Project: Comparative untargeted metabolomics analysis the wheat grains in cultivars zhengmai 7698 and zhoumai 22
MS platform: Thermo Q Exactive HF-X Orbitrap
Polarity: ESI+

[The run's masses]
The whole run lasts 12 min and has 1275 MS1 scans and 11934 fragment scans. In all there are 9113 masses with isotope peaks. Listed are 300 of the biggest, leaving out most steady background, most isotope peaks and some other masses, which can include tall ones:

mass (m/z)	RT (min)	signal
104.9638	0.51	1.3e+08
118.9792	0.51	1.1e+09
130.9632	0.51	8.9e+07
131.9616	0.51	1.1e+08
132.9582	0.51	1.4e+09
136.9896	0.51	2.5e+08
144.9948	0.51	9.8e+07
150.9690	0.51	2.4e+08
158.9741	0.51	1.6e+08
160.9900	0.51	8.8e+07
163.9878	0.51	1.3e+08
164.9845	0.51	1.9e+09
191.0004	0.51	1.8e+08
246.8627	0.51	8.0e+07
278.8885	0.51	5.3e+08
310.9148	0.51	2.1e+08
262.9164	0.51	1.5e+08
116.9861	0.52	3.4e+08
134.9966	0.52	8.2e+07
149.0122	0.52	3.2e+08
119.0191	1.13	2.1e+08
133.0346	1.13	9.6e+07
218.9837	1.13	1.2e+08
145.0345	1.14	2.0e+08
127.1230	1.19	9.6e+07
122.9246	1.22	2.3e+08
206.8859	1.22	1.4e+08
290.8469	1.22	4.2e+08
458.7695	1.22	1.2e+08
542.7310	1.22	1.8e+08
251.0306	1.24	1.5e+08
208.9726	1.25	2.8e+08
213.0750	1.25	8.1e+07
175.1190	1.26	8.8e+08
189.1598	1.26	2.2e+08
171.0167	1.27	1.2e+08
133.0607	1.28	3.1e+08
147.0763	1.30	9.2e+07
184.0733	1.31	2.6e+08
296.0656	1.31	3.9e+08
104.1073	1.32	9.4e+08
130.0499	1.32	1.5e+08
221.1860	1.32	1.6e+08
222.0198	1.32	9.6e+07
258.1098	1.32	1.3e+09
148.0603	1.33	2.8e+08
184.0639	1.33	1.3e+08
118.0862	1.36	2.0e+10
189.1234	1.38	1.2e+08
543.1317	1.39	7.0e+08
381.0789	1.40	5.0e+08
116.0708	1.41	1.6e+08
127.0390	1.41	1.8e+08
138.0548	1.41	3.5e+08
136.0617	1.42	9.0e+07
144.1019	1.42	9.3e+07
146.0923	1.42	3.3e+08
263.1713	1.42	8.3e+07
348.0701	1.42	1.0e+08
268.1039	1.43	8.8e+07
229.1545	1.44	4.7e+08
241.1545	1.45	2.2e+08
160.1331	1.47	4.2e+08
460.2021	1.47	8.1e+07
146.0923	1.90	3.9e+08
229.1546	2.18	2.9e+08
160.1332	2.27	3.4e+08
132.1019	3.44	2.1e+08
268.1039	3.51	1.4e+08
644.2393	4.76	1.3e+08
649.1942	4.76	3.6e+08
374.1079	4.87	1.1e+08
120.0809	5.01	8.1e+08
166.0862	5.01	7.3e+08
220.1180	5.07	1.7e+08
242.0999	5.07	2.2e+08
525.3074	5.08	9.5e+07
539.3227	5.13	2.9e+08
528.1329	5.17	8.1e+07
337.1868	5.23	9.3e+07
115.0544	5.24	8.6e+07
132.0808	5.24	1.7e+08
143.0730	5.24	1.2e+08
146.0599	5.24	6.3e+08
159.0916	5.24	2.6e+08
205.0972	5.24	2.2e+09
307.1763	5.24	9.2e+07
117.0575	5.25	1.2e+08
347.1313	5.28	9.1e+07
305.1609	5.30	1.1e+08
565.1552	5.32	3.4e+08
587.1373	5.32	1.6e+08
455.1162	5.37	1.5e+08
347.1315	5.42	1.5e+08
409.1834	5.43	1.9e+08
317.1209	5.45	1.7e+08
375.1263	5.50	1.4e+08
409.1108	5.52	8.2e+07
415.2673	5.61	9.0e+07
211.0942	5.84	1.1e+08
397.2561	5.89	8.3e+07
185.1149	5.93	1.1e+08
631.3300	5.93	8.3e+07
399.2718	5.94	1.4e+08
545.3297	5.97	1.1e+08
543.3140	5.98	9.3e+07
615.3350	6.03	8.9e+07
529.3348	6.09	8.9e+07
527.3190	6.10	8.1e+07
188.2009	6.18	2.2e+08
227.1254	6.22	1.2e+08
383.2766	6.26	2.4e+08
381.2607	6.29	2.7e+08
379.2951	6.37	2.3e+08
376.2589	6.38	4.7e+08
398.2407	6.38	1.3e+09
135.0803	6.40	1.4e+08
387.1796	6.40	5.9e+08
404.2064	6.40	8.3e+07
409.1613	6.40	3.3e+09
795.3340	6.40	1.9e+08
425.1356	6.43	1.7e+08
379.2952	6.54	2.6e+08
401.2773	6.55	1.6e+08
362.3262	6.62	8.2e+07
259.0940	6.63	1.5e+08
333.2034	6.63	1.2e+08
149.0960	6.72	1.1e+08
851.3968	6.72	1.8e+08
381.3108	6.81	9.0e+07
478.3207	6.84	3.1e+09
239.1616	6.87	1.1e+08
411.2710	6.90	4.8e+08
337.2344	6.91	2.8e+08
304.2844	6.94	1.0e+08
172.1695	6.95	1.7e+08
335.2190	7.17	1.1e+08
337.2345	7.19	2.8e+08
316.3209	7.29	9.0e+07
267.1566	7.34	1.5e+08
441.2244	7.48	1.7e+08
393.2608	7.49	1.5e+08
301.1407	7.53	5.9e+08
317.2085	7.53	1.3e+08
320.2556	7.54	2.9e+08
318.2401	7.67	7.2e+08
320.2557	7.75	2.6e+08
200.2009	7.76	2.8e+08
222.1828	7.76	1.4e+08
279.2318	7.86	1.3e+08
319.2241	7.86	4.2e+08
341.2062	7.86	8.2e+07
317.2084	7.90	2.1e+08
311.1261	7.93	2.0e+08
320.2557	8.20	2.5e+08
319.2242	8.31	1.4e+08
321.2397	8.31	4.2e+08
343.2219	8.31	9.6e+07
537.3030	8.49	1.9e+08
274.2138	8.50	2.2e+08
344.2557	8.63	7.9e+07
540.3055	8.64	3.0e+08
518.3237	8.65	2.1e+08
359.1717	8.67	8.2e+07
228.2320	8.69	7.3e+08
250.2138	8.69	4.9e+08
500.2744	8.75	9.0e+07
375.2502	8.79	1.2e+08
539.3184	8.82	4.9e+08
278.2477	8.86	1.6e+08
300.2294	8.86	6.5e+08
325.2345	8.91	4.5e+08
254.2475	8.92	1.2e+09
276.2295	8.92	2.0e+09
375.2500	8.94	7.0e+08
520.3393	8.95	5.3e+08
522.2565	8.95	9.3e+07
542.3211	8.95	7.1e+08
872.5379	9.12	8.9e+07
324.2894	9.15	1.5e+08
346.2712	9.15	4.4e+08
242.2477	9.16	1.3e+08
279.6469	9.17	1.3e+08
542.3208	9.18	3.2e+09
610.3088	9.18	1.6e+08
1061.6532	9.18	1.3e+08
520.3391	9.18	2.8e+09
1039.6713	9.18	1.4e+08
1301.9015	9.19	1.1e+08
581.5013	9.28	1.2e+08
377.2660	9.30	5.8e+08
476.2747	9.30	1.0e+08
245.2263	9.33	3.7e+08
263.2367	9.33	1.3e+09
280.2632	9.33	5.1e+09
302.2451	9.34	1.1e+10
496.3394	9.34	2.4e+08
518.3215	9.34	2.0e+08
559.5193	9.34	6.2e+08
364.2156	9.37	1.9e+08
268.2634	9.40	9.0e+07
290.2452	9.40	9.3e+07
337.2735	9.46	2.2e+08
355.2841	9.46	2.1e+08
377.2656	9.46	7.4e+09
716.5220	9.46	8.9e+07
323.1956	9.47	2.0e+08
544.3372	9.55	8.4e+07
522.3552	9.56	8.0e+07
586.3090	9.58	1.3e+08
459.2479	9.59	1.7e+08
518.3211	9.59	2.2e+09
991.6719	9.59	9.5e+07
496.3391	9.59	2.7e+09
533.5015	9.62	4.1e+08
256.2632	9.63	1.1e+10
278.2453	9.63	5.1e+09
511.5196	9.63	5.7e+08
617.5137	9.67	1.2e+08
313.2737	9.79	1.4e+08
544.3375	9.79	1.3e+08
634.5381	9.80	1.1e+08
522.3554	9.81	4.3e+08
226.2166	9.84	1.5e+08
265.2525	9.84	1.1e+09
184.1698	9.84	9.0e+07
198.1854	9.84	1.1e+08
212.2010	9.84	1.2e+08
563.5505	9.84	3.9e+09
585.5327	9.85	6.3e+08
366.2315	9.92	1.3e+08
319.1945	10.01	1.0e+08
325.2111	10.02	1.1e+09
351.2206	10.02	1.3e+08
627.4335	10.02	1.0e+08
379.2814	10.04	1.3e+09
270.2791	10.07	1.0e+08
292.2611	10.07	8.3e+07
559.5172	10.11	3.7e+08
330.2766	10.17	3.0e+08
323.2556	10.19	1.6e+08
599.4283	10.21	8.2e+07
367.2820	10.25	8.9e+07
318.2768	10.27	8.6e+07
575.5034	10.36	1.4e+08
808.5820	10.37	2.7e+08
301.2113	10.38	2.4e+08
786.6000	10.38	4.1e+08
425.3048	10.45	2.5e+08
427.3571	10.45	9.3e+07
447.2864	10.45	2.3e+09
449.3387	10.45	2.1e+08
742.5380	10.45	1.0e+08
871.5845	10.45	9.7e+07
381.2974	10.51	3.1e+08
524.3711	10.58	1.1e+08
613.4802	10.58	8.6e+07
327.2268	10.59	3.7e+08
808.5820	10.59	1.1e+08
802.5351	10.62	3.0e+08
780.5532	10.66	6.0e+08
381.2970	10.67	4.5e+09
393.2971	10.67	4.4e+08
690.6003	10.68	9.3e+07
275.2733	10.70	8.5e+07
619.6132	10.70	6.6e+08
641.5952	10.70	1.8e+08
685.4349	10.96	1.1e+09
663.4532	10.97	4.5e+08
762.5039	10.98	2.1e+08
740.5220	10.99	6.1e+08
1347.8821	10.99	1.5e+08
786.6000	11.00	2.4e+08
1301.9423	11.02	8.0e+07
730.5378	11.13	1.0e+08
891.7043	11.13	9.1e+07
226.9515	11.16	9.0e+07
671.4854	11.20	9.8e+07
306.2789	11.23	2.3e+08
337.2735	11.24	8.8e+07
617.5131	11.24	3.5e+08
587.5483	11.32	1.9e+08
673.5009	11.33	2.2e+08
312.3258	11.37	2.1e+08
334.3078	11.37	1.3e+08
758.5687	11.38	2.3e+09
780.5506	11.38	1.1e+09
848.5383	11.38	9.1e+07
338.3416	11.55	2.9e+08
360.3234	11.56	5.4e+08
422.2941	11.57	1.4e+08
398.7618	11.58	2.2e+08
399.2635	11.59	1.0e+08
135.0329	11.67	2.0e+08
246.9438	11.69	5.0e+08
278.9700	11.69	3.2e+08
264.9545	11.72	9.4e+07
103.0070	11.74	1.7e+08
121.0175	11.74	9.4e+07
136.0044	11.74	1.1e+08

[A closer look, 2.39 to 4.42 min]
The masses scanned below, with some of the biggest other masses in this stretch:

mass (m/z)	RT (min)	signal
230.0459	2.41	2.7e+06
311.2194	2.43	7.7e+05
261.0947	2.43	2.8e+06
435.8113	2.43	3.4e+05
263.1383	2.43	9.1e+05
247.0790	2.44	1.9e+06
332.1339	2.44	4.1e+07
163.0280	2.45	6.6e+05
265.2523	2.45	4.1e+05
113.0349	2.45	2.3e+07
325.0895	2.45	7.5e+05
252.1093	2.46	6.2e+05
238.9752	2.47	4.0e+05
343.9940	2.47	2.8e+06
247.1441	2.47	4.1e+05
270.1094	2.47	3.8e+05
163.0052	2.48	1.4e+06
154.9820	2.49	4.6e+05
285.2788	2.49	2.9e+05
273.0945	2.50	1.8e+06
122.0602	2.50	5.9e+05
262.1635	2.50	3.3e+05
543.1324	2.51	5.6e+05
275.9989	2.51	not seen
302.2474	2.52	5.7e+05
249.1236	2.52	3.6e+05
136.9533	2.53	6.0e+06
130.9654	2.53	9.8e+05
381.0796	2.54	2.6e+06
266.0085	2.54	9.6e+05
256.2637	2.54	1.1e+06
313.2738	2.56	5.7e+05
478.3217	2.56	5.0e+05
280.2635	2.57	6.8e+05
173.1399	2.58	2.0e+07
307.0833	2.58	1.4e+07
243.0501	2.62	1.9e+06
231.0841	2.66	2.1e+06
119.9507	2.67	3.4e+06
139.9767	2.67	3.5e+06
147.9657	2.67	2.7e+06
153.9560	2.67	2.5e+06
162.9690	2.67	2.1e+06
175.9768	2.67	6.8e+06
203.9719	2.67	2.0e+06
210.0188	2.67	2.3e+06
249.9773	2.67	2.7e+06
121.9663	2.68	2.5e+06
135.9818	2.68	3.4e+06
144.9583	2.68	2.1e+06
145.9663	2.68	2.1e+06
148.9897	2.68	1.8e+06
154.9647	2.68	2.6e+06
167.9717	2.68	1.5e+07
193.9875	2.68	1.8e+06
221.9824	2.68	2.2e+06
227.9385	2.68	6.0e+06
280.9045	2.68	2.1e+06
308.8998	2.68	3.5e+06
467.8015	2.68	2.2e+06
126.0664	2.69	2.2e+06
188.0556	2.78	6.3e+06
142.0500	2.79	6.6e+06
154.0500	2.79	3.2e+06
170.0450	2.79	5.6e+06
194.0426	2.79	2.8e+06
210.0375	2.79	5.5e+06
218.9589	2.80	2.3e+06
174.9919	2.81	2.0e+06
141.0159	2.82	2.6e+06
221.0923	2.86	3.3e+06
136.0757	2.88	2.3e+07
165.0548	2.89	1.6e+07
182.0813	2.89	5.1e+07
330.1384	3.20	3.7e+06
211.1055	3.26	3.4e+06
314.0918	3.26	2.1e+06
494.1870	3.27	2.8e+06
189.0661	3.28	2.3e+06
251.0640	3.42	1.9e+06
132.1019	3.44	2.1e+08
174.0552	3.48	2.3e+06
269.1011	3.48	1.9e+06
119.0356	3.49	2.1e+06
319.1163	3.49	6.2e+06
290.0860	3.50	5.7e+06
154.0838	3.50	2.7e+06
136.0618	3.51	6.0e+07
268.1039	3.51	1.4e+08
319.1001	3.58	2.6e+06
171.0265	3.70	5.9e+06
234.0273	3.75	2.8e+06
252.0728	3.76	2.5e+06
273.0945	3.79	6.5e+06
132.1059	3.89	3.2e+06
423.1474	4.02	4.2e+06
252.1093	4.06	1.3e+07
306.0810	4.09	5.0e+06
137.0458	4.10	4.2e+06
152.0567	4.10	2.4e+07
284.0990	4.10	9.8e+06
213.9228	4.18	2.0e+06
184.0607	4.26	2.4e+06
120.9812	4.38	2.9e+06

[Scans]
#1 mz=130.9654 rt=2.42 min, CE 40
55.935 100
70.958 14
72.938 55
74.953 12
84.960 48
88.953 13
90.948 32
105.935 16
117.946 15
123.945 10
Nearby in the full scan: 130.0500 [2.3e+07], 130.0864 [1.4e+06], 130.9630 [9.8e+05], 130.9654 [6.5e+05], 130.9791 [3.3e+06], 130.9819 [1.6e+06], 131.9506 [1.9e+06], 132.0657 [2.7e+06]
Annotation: Likely inorganic or metal-containing ion. Estimated probability 0.80. The spectrum may be mixed.

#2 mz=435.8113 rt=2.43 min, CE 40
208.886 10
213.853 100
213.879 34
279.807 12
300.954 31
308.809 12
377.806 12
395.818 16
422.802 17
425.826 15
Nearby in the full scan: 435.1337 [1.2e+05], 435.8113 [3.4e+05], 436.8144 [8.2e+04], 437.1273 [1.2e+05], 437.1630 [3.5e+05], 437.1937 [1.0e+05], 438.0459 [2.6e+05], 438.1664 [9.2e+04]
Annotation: Likely inorganic or metal-containing ion. Estimated probability 0.65.

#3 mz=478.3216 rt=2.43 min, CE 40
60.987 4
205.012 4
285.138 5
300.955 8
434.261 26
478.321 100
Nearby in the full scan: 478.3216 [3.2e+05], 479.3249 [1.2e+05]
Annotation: Ion formula C33H40N3+; adduct and structure open. Estimated probability 0.93.
Chance of each structure:
  0.43 CCN=C1C=CC(=C(c2ccc(N(CC)CC)cc2)c2ccc(N(CC)CC)cc2)c2ccccc21 as [M+H]+
  0.31 cascade blue, CCNc1cc(C(=C2C=CC(=[N+](CC)CC)C=C2)c2ccc(N(CC)CC)cc2)cc2ccccc12 as [M]+
  0.26 none of these

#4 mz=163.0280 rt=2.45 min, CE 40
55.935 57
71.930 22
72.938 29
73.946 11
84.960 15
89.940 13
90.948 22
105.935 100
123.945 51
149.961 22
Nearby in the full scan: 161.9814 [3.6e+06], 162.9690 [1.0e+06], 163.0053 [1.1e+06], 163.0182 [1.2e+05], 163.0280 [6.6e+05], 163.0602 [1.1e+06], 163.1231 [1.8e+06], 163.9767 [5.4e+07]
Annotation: Likely inorganic or metal-containing ion. Estimated probability 0.80. The spectrum may be mixed.

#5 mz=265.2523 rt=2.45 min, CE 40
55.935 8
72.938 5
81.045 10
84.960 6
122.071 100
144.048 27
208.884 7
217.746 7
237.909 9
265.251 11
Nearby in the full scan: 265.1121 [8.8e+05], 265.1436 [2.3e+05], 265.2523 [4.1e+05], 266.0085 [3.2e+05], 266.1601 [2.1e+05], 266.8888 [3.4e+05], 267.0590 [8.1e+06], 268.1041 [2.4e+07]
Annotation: Ion formula probably C18H33O+. Another ion of the same compound would help confirm this. The spectrum may be mixed.

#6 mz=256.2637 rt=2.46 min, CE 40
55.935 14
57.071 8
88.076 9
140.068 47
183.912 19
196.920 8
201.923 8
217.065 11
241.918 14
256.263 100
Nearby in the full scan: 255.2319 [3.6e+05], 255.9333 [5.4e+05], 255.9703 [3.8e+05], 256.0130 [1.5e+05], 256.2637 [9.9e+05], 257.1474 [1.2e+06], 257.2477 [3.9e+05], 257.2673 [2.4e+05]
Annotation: Likely formula C16H33NO ([M+H]+, ion C16H34NO+). Some main peaks are unassigned, so the spectrum may be mixed. The spectrum may be mixed.

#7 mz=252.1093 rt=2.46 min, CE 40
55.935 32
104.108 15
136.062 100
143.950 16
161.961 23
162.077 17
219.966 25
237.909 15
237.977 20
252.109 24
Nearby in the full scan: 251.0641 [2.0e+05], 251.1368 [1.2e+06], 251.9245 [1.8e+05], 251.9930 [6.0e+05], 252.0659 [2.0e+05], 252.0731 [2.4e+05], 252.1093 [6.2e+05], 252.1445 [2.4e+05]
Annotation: Ion formula C10H14N5O3+; adduct and structure open. This scan alone may not settle the call. The spectrum may be mixed.

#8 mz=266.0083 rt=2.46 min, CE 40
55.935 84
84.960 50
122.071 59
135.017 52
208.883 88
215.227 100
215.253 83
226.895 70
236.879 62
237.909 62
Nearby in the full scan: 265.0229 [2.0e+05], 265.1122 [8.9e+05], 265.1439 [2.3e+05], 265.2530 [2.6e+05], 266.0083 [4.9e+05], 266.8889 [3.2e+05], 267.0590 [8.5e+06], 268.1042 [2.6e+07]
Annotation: Likely inorganic or metal-containing ion. Estimated probability 0.80. The spectrum may be mixed.

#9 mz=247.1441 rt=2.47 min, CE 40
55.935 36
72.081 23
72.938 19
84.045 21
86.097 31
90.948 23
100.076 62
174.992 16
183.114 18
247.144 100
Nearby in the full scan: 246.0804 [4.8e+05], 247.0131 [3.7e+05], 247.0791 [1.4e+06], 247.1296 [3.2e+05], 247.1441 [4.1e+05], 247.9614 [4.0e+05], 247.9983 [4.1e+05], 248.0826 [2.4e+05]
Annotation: Ion formula probably C14H19N2O2+. The spectrum may be mixed.

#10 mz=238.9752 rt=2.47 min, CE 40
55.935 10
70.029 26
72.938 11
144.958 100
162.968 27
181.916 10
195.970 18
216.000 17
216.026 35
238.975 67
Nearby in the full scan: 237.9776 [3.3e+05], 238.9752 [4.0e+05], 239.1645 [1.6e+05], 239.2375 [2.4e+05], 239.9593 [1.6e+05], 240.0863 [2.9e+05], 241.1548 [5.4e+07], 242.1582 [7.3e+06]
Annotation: Likely inorganic or metal-containing ion. Estimated probability 0.80. The spectrum may be mixed.

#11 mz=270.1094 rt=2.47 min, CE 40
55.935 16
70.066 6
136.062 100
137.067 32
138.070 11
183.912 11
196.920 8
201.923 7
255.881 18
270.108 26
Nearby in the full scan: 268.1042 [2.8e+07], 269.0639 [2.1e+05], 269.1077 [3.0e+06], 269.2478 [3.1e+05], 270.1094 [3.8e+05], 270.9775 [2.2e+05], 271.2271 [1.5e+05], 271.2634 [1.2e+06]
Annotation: Low-mass fragments fit 70.066 C4H8N+.

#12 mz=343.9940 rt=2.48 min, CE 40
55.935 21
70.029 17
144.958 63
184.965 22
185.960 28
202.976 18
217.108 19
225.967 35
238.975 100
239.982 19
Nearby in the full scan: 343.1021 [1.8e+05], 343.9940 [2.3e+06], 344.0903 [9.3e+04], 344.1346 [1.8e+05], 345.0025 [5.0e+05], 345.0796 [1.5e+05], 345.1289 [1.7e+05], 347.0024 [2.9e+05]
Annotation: Likely inorganic or metal-containing ion. Estimated probability 0.80.

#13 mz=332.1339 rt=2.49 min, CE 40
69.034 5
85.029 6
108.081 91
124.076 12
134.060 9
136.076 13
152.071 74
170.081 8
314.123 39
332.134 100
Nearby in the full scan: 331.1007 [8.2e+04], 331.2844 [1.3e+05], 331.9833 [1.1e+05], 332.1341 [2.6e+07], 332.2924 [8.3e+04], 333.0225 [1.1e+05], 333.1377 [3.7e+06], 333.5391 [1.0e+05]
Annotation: Tentatively Pyridoxine + O-Hex, Cc1ncc(COC2OC(CO)C(O)C(O)C2O)c(CO)c1O or a related isomer (C14H21NO8, [M+H]+). Estimated probability 0.68.
Chance of each structure for C14H21NO8 [M+H]+:
  0.24 Pyridoxine + O-Hex, Cc1ncc(COC2OC(CO)C(O)C(O)C2O)c(CO)c1O
  0.06 Cc1ncc(COCC2OC(O)C(O)C(O)C2O)c(CO)c1O
  0.04 Cc1ncc(COC2(CO)OC(CO)C(O)C2O)c(CO)c1O
  0.66 none of these

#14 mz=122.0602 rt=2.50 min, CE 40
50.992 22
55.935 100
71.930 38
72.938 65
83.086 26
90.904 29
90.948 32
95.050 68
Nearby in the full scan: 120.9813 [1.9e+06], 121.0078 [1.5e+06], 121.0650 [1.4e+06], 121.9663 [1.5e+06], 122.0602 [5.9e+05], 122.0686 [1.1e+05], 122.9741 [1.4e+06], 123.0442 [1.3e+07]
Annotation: Ion formula C7H8NO+; adduct and structure open. This scan alone may not settle the call. Some main peaks are unassigned, so the spectrum may be mixed. The spectrum may be mixed.

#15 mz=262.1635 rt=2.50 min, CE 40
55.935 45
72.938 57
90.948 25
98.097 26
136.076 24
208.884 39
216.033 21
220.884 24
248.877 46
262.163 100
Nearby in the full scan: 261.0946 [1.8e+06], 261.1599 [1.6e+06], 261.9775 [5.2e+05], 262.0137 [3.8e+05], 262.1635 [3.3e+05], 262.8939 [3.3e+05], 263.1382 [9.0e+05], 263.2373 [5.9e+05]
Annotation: Low-mass fragments fit 98.097 C6H12N+. The spectrum may be mixed.

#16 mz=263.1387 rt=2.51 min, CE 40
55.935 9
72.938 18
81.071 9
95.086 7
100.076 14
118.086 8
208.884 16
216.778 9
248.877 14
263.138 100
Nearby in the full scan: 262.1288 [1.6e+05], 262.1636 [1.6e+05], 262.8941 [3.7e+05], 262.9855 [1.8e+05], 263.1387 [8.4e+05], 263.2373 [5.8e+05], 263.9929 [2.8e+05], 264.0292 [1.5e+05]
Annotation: Low-mass fragments fit 118.086 C5H12NO2+, 100.076 C5H10NO+, 95.086 C7H11+, 81.071 C6H9+. The spectrum may be mixed.

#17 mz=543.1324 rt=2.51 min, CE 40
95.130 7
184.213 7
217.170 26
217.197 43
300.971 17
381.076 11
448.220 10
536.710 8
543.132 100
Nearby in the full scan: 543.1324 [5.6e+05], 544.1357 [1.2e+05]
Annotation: Ion formula probably C21H28NaO15+. This scan alone may not settle the call.

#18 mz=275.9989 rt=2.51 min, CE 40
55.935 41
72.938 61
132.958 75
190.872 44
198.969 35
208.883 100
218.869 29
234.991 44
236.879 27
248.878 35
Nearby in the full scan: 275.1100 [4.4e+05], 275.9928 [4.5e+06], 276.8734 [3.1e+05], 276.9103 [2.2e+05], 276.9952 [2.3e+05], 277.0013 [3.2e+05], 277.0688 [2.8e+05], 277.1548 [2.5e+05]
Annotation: Likely inorganic or metal-containing ion. Estimated probability 0.65.

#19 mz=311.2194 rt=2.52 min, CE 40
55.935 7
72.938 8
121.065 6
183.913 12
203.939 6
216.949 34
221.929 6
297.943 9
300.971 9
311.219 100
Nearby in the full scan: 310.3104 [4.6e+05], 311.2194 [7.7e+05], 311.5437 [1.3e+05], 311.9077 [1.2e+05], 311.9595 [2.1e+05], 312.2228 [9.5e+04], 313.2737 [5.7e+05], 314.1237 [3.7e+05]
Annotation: Unknown.

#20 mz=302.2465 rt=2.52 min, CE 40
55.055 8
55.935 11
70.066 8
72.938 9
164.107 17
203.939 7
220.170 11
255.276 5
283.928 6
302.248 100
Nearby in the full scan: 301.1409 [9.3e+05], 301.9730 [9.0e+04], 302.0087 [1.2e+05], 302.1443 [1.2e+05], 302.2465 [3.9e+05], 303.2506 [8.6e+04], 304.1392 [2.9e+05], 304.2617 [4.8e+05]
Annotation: Ion formula probably C20H32NO+. This scan alone may not settle the call.

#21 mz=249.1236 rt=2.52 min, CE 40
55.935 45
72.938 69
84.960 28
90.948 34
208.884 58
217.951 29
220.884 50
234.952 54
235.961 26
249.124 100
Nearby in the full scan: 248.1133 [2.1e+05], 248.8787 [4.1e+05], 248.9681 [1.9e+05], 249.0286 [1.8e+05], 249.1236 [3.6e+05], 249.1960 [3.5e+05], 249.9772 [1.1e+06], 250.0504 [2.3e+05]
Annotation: Likely inorganic or metal-containing ion. This scan alone may not settle the call. Estimated probability 0.78. The spectrum may be mixed.

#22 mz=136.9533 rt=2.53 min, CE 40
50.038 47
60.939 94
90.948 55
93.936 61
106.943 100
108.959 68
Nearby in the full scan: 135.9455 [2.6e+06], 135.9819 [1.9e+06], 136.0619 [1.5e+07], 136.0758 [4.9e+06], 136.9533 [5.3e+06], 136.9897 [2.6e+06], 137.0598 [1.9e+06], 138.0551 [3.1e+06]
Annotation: Likely inorganic or metal-containing ion. Estimated probability 0.80. The spectrum may be mixed.

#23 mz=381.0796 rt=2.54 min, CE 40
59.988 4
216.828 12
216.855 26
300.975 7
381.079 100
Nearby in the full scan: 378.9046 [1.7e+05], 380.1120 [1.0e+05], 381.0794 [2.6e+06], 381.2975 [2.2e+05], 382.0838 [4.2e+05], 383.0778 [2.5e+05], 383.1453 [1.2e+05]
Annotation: Likely inorganic or metal-containing ion. Estimated probability 0.65.

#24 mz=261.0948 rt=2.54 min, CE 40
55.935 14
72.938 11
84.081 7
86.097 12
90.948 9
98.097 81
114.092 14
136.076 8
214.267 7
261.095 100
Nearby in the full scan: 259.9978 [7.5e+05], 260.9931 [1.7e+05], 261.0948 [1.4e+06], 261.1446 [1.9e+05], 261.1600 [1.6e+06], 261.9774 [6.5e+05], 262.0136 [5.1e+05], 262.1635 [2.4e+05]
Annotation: Low-mass fragments fit 114.092 C6H12NO+, 98.097 C6H12N+, 86.097 C5H12N+, 84.081 C5H10N+. The spectrum may be mixed.

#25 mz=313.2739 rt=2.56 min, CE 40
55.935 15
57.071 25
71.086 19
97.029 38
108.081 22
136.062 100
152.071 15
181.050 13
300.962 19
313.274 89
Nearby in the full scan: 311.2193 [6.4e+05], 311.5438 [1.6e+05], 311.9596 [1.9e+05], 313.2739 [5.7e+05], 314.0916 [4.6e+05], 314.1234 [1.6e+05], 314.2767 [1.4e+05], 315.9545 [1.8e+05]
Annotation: Ion formula probably C19H37O3+.

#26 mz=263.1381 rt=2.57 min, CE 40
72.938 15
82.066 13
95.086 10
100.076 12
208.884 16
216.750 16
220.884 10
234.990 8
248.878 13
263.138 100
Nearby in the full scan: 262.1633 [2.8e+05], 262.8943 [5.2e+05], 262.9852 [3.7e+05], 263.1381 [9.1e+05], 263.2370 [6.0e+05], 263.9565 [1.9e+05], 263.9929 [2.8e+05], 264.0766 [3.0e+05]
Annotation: Low-mass fragments fit 100.076 C5H10NO+, 95.086 C7H11+, 82.066 C5H8N+. The spectrum may be mixed.

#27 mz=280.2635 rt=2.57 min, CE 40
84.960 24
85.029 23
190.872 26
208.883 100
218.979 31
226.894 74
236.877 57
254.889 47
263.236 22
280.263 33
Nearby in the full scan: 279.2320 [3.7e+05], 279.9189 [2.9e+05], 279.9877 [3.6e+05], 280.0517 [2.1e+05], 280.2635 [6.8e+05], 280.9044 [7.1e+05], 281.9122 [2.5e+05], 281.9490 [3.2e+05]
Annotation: No confident match or formula. The spectrum may be mixed.

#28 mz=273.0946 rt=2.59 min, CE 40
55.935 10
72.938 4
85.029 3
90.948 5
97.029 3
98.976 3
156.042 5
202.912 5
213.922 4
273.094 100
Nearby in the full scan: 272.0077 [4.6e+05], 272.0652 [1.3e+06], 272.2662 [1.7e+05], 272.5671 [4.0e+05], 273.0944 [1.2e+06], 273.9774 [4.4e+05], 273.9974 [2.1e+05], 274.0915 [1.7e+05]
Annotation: Likely inorganic or metal-containing ion. This scan alone may not settle the call. Estimated probability 0.78.

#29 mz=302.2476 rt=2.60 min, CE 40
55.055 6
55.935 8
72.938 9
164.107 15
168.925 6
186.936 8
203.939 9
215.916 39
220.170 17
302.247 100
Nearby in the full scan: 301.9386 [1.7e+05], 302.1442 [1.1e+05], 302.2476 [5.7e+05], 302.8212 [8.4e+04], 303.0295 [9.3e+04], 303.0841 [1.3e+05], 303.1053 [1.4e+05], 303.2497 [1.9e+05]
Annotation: Ion formula probably C20H32NO+. This scan alone may not settle the call.

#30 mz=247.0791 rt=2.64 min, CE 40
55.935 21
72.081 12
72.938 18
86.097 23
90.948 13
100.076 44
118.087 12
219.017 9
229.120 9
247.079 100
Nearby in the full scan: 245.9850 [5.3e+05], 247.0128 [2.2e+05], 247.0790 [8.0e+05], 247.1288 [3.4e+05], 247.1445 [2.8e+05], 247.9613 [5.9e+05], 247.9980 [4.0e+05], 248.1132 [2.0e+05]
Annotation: Low-mass fragments fit 100.076 C5H10NO+, 72.081 C4H10N+. The spectrum may be mixed.

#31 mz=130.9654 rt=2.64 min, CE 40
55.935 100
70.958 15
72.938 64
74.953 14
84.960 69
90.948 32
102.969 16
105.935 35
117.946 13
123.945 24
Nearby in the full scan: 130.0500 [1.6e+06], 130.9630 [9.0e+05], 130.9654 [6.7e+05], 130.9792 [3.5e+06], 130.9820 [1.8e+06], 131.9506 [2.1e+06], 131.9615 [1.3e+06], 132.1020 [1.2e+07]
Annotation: Likely inorganic or metal-containing ion. Estimated probability 0.80. The spectrum may be mixed.

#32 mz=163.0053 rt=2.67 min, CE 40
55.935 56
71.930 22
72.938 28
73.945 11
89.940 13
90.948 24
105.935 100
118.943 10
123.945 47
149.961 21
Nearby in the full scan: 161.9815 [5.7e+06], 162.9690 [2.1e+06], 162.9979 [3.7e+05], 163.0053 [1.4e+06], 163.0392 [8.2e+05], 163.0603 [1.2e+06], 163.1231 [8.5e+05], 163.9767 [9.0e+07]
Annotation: Likely inorganic or metal-containing ion. Estimated probability 0.80. The spectrum may be mixed.

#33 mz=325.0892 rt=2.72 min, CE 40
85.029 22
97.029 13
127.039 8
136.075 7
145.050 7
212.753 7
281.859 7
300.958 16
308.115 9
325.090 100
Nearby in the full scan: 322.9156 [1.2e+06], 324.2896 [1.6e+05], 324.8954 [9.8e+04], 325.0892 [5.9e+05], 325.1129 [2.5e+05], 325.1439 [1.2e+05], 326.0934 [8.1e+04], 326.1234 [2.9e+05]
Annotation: Ion formula probably C13H18NaO8+. Estimated probability 0.51.
Chance of each structure for C13H18O8 [M+Na]+:
  0.12 salirepin, OCc1cc(O)ccc1OC1OC(CO)C(O)C(O)C1O
  0.88 none of these

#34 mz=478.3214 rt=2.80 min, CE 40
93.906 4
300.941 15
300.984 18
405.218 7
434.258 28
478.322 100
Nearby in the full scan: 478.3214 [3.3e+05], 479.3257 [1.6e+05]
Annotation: Likely formula C33H39N3 ([M+H]+, ion C33H40N3+).

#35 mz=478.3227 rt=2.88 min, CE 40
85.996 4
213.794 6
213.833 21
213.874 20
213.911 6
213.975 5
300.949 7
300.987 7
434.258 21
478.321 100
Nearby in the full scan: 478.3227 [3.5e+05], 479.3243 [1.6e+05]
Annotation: Ion formula probably C33H40N3+. This scan alone may not settle the call.

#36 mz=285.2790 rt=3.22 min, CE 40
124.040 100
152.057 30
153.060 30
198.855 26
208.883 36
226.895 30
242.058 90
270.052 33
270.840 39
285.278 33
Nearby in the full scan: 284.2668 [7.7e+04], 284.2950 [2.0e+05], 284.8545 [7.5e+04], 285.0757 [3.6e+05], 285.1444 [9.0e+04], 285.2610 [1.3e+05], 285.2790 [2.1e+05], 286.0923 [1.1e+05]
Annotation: No annotation. The spectrum may be mixed.

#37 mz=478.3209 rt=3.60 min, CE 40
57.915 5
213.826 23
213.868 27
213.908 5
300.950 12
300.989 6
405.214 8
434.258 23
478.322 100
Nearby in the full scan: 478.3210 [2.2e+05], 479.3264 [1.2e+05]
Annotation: Ion formula probably C33H40N3+.

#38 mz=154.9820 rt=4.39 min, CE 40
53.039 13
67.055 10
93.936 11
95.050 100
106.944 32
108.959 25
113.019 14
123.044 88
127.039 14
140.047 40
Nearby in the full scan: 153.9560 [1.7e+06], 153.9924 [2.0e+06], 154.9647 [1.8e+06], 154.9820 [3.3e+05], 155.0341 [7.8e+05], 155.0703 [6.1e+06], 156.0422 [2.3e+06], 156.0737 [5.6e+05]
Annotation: Unassigned. The spectrum may be mixed.

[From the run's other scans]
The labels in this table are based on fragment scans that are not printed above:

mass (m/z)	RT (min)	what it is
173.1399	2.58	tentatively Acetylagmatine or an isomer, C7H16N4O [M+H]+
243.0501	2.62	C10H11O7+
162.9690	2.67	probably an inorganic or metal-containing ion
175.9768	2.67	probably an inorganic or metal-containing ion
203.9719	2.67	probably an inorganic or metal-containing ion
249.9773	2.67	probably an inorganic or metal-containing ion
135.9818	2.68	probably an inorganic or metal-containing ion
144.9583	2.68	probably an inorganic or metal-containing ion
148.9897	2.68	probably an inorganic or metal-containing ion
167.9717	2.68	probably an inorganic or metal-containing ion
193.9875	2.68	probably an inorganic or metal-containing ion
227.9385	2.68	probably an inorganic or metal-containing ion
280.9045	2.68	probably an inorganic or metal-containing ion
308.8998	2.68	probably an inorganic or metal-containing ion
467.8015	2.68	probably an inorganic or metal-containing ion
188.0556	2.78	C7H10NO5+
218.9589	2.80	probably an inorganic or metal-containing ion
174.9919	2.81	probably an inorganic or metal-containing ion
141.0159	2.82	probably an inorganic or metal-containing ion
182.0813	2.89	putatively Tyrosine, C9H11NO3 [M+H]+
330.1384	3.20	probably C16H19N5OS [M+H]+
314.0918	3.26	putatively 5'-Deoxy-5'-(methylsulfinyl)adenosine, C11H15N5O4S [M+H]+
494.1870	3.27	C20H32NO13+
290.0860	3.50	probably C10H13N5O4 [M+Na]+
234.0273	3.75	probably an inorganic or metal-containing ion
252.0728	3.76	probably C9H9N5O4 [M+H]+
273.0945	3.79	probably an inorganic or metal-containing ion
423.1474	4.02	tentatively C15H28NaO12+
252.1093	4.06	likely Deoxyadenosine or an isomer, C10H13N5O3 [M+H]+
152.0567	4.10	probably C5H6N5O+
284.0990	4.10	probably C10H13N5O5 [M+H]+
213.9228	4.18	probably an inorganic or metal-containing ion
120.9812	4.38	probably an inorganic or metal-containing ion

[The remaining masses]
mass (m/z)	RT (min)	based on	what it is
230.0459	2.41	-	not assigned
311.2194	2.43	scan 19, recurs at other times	not assigned (perhaps background, or a peak's tail)
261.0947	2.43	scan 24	not assigned
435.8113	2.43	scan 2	probably an inorganic or metal-containing ion
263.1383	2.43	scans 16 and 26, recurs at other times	not assigned (perhaps background, or a peak's tail)
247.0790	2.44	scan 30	not assigned
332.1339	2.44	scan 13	tentatively Pyridoxine + O-Hex or an isomer, C14H21NO8 [M+H]+
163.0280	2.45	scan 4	probably an inorganic or metal-containing ion
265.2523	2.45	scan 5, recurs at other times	tentatively C18H33O+ (the spectrum may be mixed) (perhaps background, or a peak's tail)
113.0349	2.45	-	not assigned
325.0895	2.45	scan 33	tentatively C13H18NaO8+
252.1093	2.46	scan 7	probably C10H14N5O3+ (the spectrum may be mixed)
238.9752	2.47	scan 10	probably an inorganic or metal-containing ion
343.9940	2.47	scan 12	probably an inorganic or metal-containing ion
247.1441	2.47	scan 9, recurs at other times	tentatively C14H19N2O2+ (the spectrum may be mixed) (perhaps background, or a peak's tail)
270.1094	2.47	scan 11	not assigned
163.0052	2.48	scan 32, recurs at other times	probably an inorganic or metal-containing ion (perhaps background, or a peak's tail)
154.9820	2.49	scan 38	not assigned
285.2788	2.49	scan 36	not assigned
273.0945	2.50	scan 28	probably an inorganic or metal-containing ion
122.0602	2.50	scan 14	probably C7H8NO+ (the spectrum may be mixed)
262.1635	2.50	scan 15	not assigned
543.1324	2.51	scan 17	tentatively C21H28NaO15+
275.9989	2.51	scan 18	probably an inorganic or metal-containing ion (not in the survey scan, so doubtful)
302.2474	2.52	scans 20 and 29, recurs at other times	tentatively C20H32NO+ (perhaps background, or a peak's tail)
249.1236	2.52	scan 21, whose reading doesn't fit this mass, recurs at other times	not assigned (perhaps background, or a peak's tail)
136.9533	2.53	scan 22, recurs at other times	probably an inorganic or metal-containing ion (perhaps background, or a peak's tail)
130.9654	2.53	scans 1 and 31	probably an inorganic or metal-containing ion
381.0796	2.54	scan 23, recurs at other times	probably an inorganic or metal-containing ion (perhaps background, or a peak's tail)
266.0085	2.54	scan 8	probably an inorganic or metal-containing ion
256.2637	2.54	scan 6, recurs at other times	probably C16H33NO [M+H]+ (the spectrum may be mixed) (perhaps background, or a peak's tail)
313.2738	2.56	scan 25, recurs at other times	tentatively C19H37O3+ (perhaps background, or a peak's tail)
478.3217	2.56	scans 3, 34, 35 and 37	probably C33H39N3 [M+H]+
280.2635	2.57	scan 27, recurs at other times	not assigned (perhaps background, or a peak's tail)
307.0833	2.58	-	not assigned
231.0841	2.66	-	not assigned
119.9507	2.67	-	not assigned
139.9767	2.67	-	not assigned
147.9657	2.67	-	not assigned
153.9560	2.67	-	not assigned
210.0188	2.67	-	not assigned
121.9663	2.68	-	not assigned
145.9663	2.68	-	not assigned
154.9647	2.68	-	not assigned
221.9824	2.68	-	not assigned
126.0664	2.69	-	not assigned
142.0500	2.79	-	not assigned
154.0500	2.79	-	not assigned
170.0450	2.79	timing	probably [M+H-H2O]+ of the molecule that gives 188.0556 (C7H9NO5)
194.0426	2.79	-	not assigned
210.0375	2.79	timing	probably [M+Na]+ of the molecule that gives 188.0556 (C7H9NO5)
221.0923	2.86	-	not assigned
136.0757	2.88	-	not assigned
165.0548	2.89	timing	probably [M+H-NH3]+ of the molecule that gives 182.0813 (putatively Tyrosine)
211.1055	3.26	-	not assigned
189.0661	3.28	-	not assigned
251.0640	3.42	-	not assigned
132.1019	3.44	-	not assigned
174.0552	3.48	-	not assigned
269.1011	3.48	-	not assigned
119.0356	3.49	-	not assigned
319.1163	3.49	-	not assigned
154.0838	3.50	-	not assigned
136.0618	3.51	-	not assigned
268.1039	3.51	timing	probably [M+H]+ of the molecule that gives 290.0860 (C10H13N5O4)
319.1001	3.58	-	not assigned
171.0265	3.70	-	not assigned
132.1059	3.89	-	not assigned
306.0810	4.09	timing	probably [M+Na]+ of the molecule that gives 284.0990 (C10H13N5O5)
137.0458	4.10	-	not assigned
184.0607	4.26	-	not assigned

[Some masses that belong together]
- At 2.78 min, 3 masses probably come from one molecule, C7H9NO5: 188.0556 [M+H]+, 210.0375 [M+Na]+ and 170.0450 [M+H-H2O]+.
- At 2.89 min, 2 masses probably come from one molecule, putatively Tyrosine (C9H11NO3): 182.0813 [M+H]+ and 165.0548 [M+H-NH3]+.
- At 3.50 min, 2 masses probably come from one molecule, C10H13N5O4: 290.0860 [M+Na]+ and 268.1039 [M+H]+.
- At 4.10 min, 2 masses probably come from one molecule, C10H13N5O5: 284.0990 [M+H]+ and 306.0810 [M+Na]+.